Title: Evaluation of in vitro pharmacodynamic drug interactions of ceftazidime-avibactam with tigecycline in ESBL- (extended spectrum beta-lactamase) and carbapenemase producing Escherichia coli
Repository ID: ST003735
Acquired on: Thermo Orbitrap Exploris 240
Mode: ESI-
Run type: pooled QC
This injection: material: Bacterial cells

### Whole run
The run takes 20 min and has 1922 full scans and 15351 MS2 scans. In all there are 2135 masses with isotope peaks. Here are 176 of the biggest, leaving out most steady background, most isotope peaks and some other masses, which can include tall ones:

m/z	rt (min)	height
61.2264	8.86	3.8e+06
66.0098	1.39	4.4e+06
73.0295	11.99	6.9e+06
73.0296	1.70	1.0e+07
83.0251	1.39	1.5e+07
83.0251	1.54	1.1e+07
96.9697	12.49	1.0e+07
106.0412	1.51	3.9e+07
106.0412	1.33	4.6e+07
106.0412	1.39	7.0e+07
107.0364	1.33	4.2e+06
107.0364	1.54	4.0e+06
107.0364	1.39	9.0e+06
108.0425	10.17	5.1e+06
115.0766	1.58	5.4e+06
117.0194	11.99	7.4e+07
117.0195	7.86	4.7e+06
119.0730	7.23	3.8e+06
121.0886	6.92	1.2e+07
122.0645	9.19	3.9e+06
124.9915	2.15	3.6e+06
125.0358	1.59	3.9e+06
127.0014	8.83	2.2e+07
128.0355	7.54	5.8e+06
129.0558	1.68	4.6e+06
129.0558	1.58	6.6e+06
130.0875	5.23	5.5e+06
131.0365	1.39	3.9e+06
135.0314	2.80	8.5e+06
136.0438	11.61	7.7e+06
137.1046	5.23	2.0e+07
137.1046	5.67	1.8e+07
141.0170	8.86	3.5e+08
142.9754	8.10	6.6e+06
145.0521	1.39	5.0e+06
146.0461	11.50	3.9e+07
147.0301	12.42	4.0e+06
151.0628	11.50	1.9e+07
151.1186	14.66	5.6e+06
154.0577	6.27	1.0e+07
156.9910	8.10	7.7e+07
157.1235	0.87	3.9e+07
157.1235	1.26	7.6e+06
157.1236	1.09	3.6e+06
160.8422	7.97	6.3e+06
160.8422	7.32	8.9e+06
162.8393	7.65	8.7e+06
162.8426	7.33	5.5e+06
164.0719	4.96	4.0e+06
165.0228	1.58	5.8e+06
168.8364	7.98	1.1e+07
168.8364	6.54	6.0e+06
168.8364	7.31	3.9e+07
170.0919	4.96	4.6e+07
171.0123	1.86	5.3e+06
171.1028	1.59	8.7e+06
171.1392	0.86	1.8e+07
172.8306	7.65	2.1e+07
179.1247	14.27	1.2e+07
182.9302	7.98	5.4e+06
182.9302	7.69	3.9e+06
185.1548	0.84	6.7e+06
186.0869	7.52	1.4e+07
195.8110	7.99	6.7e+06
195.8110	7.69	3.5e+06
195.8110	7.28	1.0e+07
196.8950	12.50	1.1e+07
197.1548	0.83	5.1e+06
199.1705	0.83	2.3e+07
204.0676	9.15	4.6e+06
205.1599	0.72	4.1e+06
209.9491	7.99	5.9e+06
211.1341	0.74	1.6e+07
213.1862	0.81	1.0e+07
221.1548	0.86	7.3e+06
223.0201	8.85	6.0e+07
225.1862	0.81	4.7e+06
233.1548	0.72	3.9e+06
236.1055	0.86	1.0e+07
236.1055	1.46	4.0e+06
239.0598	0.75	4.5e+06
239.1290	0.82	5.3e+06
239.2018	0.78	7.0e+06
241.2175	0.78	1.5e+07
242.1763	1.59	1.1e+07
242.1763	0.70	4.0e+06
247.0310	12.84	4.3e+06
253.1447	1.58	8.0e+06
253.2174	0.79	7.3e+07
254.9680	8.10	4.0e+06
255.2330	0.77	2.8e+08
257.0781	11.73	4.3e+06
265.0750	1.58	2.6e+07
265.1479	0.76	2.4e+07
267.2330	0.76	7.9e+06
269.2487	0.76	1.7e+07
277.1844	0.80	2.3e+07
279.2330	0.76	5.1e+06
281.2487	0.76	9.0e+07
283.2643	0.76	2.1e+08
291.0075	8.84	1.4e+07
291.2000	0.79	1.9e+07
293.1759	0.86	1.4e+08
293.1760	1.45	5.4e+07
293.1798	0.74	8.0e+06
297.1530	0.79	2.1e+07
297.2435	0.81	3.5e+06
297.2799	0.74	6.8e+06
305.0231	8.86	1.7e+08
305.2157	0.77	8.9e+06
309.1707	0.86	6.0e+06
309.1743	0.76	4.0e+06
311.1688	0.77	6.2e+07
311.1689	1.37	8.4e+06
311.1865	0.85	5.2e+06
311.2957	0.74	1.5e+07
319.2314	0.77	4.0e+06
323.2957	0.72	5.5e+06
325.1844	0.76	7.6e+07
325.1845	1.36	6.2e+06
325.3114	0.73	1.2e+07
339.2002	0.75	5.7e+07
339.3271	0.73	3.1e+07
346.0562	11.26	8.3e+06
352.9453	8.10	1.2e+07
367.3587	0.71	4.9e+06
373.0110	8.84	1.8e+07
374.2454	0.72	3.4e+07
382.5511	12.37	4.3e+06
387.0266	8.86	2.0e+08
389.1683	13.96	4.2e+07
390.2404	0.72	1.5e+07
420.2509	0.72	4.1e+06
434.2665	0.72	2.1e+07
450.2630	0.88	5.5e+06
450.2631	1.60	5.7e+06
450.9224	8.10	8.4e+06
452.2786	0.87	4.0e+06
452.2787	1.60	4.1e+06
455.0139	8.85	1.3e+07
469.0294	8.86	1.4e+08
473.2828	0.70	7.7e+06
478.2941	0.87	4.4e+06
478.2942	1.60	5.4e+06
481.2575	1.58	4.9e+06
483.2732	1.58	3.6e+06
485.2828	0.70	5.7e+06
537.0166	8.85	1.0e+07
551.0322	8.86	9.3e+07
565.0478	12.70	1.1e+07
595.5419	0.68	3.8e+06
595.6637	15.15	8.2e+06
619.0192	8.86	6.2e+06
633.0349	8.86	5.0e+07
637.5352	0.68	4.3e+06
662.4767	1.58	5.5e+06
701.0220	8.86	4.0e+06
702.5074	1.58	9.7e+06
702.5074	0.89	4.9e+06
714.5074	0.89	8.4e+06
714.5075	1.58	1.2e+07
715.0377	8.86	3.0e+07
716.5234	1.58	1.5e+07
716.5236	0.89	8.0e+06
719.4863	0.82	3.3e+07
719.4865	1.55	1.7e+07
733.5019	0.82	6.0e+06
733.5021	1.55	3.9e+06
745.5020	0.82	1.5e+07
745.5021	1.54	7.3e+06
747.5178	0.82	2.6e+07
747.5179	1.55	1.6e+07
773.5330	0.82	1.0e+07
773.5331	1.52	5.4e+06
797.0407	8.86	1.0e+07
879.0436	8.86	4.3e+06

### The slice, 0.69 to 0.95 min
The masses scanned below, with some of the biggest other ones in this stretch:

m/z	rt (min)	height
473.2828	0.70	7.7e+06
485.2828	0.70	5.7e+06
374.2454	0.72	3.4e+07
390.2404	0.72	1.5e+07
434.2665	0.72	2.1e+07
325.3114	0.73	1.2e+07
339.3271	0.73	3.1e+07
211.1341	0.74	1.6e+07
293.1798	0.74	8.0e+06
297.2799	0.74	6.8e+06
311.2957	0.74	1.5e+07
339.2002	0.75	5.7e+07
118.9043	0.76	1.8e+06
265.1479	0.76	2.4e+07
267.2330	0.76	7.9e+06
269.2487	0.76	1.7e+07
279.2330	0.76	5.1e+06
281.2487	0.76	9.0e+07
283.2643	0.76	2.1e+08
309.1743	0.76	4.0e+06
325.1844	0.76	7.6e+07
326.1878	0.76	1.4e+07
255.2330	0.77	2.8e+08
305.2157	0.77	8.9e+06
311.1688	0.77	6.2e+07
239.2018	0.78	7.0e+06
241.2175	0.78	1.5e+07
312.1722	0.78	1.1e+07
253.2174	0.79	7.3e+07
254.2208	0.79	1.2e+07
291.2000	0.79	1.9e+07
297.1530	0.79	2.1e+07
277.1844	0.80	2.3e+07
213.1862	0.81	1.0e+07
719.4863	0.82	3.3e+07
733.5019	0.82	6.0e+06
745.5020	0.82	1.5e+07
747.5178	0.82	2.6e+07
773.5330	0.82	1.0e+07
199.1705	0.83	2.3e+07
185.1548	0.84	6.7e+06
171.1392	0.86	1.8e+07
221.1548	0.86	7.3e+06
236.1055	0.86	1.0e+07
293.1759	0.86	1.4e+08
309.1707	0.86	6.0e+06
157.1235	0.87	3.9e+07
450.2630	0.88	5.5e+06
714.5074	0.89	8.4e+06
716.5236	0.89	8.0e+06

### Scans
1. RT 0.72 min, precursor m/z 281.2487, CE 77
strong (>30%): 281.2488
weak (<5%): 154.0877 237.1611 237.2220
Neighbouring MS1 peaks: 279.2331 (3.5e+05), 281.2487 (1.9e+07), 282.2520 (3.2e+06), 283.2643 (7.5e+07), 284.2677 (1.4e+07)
Tentative composition C18H33O2-. May be an in-source fragment.

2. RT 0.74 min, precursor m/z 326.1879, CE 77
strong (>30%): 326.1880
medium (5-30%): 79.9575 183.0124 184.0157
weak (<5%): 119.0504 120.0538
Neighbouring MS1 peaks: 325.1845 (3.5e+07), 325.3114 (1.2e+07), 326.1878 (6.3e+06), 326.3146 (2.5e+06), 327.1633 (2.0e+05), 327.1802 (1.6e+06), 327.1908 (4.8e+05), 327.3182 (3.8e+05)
C18H29O3S-; most likely C18H30O3S as [M-H]-. No structure assigned. Likely class: Benzene and substituted derivatives. What was isolated is the M+1 isotope of that ion.

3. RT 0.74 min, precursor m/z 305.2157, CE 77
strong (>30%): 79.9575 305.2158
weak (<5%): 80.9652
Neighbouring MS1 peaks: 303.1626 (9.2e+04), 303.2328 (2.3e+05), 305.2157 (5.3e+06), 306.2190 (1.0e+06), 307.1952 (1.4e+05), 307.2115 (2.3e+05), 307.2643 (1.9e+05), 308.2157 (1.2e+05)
[M-H]- of C16H34O3S; probably 1-Hexadecanesulfonic acid, CCCCCCCCCCCCCCCCS(=O)(=O)O or a near isomer. Likely class: Organic sulfonic acids and derivatives.
Peak assignments:
  80.9652 = HO3S-
  305.2158 = C16H33O3S- precursor

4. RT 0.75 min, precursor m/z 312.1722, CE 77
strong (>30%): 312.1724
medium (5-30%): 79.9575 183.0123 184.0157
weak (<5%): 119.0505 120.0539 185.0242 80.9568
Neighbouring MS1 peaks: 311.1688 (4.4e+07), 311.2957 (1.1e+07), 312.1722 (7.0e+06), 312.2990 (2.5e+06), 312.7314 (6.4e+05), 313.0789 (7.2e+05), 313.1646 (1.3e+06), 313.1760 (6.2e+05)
C17H27O3S-; most likely C17H28O3S as [M-H]-. No structure assigned. Likely class: Benzene and substituted derivatives. What was isolated is the M+1 isotope of that ion.

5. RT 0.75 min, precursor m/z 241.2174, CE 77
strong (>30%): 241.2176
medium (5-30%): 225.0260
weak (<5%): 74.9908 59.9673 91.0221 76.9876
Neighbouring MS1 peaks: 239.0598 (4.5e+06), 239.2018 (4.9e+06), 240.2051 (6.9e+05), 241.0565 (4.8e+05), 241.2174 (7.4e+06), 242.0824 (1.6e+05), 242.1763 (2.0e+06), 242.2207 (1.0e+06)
Tentative composition C15H29O2-.

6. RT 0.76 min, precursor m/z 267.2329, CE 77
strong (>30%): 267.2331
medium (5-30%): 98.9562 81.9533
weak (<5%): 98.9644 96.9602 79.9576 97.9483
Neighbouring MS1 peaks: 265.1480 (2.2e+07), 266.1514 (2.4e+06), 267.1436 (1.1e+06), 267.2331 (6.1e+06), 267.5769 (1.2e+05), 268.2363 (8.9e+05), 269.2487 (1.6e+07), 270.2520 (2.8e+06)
Ion formula C17H31O2-; adduct and structure open. May be an in-source fragment.

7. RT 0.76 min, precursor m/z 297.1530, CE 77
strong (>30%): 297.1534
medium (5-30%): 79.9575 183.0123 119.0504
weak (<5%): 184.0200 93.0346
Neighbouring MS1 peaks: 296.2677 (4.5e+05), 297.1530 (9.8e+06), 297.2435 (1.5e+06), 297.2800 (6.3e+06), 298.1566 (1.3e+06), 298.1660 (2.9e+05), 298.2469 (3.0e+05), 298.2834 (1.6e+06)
Tentatively 4-decan-3-ylbenzenesulfonic acid, CCCCCCCC(CC)c1ccc(S(=O)(=O)O)cc1 or a related isomer (C16H26O3S, [M-H]-). Likely class: Benzene and substituted derivatives.
Possible structures for C16H26O3S [M-H]- (probability):
  0.26 4-decan-3-ylbenzenesulfonic acid, CCCCCCCC(CC)c1ccc(S(=O)(=O)O)cc1
  0.13 4-decan-5-ylbenzenesulfonic acid, CCCCCC(CCCC)c1ccc(S(=O)(=O)O)cc1
  0.10 C10-LAS, CCCCCCC(CCC)c1ccc(S(=O)(=O)O)cc1
  0.09 4-decan-2-ylbenzenesulfonic acid, CCCCCCCCC(C)c1ccc(S(=O)(=O)O)cc1
  0.42 none of these
Peak assignments:
  93.0346 = C6H5O-
  119.0504 = C8H7O-
  183.0123 = C8H7O3S-
  184.0200 = C8H8O3S-•
  297.1534 = C16H25O3S- precursor

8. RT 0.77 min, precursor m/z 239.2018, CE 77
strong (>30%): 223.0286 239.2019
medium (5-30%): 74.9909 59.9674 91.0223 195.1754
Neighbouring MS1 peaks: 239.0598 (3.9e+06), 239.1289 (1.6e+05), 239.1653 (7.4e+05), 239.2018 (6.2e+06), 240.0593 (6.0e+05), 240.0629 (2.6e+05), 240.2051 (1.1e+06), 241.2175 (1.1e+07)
Ion formula C15H27O2-; adduct and structure open. Some main peaks are unassigned, so the spectrum may be mixed.

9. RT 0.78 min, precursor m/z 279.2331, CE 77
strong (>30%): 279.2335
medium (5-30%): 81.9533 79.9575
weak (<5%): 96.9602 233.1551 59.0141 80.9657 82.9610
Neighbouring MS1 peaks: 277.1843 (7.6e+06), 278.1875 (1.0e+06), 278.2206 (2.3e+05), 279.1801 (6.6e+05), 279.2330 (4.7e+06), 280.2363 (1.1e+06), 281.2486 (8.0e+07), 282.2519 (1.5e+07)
Tentative composition C18H31O2-.

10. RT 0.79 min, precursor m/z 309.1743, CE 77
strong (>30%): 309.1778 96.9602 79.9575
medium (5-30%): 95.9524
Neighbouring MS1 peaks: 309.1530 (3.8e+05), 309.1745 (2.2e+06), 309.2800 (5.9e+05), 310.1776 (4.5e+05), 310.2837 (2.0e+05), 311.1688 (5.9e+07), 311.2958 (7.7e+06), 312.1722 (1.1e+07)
Formula candidates: C14H29O5S-, score 0.87. If right, neutral C14H30O5S, [M-H]-.

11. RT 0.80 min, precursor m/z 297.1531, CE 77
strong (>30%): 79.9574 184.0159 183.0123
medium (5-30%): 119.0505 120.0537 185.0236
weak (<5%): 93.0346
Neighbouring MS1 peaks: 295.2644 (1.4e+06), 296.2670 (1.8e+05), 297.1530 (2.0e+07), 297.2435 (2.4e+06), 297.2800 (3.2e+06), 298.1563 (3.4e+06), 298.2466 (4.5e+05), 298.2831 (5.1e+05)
Tentative composition C16H25O3S-. This spectrum alone may not be enough to confirm it.
Peak assignments:
  93.0346 = C6H5O-
  119.0505 = C8H7O-
  183.0123 = C8H7O3S-

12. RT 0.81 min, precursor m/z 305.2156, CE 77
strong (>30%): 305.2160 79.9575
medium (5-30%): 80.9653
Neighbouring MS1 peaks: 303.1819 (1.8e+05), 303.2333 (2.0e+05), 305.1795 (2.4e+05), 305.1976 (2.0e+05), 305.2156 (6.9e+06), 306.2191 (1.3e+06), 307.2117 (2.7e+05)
[M-H]- of C16H34O3S; probably 1-Hexadecanesulfonic acid, CCCCCCCCCCCCCCCCS(=O)(=O)O or a near isomer. Likely class: Organic sulfonic acids and derivatives.
Peak assignments:
  80.9653 = HO3S-
  305.2160 = C16H33O3S- precursor

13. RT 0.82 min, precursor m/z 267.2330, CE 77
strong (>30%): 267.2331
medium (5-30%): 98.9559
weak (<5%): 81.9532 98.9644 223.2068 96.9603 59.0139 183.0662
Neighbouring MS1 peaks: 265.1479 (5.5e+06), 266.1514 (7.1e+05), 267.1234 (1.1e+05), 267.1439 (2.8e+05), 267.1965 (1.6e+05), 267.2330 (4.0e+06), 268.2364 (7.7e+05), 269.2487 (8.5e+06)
Ion formula C17H31O2-; adduct and structure open. May be an in-source fragment.

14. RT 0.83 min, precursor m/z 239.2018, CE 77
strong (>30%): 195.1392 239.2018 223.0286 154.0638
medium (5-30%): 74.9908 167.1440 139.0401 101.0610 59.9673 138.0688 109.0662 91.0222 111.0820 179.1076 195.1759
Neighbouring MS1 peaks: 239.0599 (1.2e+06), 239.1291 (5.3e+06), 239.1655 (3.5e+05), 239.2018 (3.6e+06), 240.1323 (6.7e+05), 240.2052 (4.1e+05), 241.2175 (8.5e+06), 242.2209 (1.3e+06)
Ion formula C15H27O2-; adduct and structure open. The spectrum may be mixed.

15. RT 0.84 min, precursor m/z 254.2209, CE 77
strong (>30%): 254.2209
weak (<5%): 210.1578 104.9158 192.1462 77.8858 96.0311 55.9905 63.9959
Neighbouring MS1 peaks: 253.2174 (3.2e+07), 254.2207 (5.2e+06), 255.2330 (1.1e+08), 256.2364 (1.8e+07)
Ion formula C16H29O2-; adduct and structure open. What was isolated is the M+1 isotope of that ion.

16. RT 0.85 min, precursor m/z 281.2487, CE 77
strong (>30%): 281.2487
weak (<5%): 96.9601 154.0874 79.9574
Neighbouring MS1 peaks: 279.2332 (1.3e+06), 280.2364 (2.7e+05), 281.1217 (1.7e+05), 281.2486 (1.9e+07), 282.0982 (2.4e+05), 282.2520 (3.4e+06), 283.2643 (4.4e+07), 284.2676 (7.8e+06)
Ion formula C18H33O2-; adduct and structure open. May be an in-source fragment.

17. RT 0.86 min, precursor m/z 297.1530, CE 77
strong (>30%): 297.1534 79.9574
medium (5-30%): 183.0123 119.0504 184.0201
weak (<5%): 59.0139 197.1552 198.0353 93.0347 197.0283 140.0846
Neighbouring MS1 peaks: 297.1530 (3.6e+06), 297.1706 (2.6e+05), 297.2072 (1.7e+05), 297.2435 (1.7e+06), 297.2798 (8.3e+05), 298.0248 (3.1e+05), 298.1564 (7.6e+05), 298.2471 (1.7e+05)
Tentatively 4-decan-3-ylbenzenesulfonic acid, CCCCCCCC(CC)c1ccc(S(=O)(=O)O)cc1 or a related isomer (C16H26O3S, [M-H]-). Likely class: Benzene and substituted derivatives.
Possible structures for C16H26O3S [M-H]- (probability):
  0.26 4-decan-3-ylbenzenesulfonic acid, CCCCCCCC(CC)c1ccc(S(=O)(=O)O)cc1
  0.13 4-decan-5-ylbenzenesulfonic acid, CCCCCC(CCCC)c1ccc(S(=O)(=O)O)cc1
  0.10 C10-LAS, CCCCCCC(CCC)c1ccc(S(=O)(=O)O)cc1
  0.09 4-decan-2-ylbenzenesulfonic acid, CCCCCCCCC(C)c1ccc(S(=O)(=O)O)cc1
  0.42 none of these
Peak assignments:
  59.0139 = C2H3O2-
  93.0347 = C6H5O-
  119.0504 = C8H7O-
  183.0123 = C8H7O3S-
  184.0201 = C8H8O3S-•
  197.0283 = C9H9O3S-
  197.1552 = C12H21O2- (C4H4OS lost)
  297.1534 = C16H25O3S- precursor

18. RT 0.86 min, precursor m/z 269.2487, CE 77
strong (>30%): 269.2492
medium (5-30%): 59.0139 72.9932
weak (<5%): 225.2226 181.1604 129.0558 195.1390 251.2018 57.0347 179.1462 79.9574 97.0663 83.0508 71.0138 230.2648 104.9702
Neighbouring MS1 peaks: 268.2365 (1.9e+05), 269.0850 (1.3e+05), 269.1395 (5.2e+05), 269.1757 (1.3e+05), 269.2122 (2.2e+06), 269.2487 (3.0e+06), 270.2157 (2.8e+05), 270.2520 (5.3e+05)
Ion formula C17H33O2-; adduct and structure open. May be an in-source fragment.
Peak assignments:
  57.0347 = C3H5O-
  59.0139 = C2H3O2-
  71.0138 = C3H3O2-
  83.0508 = C5H7O-
  97.0663 = C6H9O-
  181.1604 = C12H21O- (C5H12O lost)
  225.2226 = C15H29O- (C2H4O lost)
  269.2492 = C17H33O2- precursor

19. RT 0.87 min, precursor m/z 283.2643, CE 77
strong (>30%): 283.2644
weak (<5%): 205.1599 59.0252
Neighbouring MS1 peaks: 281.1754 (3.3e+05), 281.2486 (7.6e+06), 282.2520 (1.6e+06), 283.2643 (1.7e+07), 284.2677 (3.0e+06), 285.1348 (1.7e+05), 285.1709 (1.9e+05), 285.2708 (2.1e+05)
Ion formula C18H35O2-; adduct and structure open. A better scan would help confirm this.

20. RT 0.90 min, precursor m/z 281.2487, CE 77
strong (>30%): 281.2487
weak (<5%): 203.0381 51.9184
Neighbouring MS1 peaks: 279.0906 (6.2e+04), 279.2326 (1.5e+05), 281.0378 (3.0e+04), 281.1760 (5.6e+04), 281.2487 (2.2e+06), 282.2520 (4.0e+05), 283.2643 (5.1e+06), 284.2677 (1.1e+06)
Ion formula C18H33O2-; adduct and structure open. A better scan would help confirm this.

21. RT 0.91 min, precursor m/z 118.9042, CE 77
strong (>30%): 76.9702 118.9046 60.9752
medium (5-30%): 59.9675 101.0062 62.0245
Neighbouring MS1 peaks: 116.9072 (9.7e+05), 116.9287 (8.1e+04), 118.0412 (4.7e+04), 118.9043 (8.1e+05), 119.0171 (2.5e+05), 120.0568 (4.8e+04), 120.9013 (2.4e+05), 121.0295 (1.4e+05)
Reads as inorganic or metal-containing ion.

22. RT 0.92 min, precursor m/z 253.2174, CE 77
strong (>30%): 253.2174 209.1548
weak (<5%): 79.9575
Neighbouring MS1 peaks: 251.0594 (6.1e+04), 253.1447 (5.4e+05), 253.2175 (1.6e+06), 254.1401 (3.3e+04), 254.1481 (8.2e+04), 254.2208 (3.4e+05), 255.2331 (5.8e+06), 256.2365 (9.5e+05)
C16H29O2-; most likely C16H30O2 as [M-H]-. No structure assigned. A better scan would help confirm this.
Peak assignments:
  209.1548 = C13H21O2- (C3H8 lost)
  253.2174 = C16H29O2- precursor

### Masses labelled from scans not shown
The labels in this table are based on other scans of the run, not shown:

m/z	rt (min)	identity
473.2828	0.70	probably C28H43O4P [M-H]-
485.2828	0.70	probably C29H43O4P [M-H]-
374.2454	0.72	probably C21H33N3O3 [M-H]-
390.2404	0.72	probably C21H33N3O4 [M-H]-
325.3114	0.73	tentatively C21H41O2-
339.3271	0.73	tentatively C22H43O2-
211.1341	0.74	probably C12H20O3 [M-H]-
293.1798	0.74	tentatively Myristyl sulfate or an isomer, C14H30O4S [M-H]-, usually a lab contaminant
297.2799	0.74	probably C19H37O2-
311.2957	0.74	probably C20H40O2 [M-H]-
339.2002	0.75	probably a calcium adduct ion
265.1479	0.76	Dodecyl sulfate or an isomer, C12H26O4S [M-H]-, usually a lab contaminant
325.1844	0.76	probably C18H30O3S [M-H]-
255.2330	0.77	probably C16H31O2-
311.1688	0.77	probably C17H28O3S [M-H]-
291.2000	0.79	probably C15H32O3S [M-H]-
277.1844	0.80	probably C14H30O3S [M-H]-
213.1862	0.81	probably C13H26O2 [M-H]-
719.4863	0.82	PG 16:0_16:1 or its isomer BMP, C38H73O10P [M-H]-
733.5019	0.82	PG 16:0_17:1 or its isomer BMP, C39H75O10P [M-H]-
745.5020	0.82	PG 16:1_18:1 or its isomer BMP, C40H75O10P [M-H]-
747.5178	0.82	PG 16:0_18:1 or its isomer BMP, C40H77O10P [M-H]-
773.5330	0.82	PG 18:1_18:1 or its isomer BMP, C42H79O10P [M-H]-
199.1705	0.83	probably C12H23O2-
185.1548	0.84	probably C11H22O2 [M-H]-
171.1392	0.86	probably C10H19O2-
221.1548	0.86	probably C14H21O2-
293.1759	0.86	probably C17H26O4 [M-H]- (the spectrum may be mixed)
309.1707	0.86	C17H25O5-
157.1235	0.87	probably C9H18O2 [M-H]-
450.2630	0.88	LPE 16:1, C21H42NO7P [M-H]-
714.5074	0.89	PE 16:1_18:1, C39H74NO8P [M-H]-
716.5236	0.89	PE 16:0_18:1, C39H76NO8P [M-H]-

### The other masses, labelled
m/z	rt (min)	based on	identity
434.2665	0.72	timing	probably [M+CH3COO]- of the molecule that gives 374.2454 (C21H33N3O3)
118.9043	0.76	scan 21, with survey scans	probably an isotope peak of 116.9072
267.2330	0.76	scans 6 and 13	probably C17H31O2-
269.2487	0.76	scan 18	C17H33O2-
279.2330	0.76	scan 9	tentatively C18H31O2-
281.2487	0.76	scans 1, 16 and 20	tentatively C18H33O2-
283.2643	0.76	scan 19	probably C18H35O2-
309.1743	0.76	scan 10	not assigned
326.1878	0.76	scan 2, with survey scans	probably an isotope peak of 325.1844
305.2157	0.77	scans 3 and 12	likely 1-Hexadecanesulfonic acid or an isomer, C16H34O3S [M-H]-, usually a lab contaminant
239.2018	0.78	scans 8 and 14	probably C15H27O2- (the spectrum may be mixed)
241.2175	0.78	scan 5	tentatively C15H29O2-
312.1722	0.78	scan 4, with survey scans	probably an isotope peak of 311.1688
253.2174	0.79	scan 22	probably C16H30O2 [M-H]-
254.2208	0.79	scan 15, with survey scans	probably an isotope peak of 253.2174
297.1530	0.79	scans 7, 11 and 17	tentatively 4-decan-3-ylbenzenesulfonic acid or an isomer, C16H26O3S [M-H]-, usually a lab contaminant
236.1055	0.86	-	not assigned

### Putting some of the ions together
- At 0.72 min, 2 masses probably come from one molecule, C21H33N3O3: 374.2454 [M-H]- and 434.2665 [M+CH3COO]-.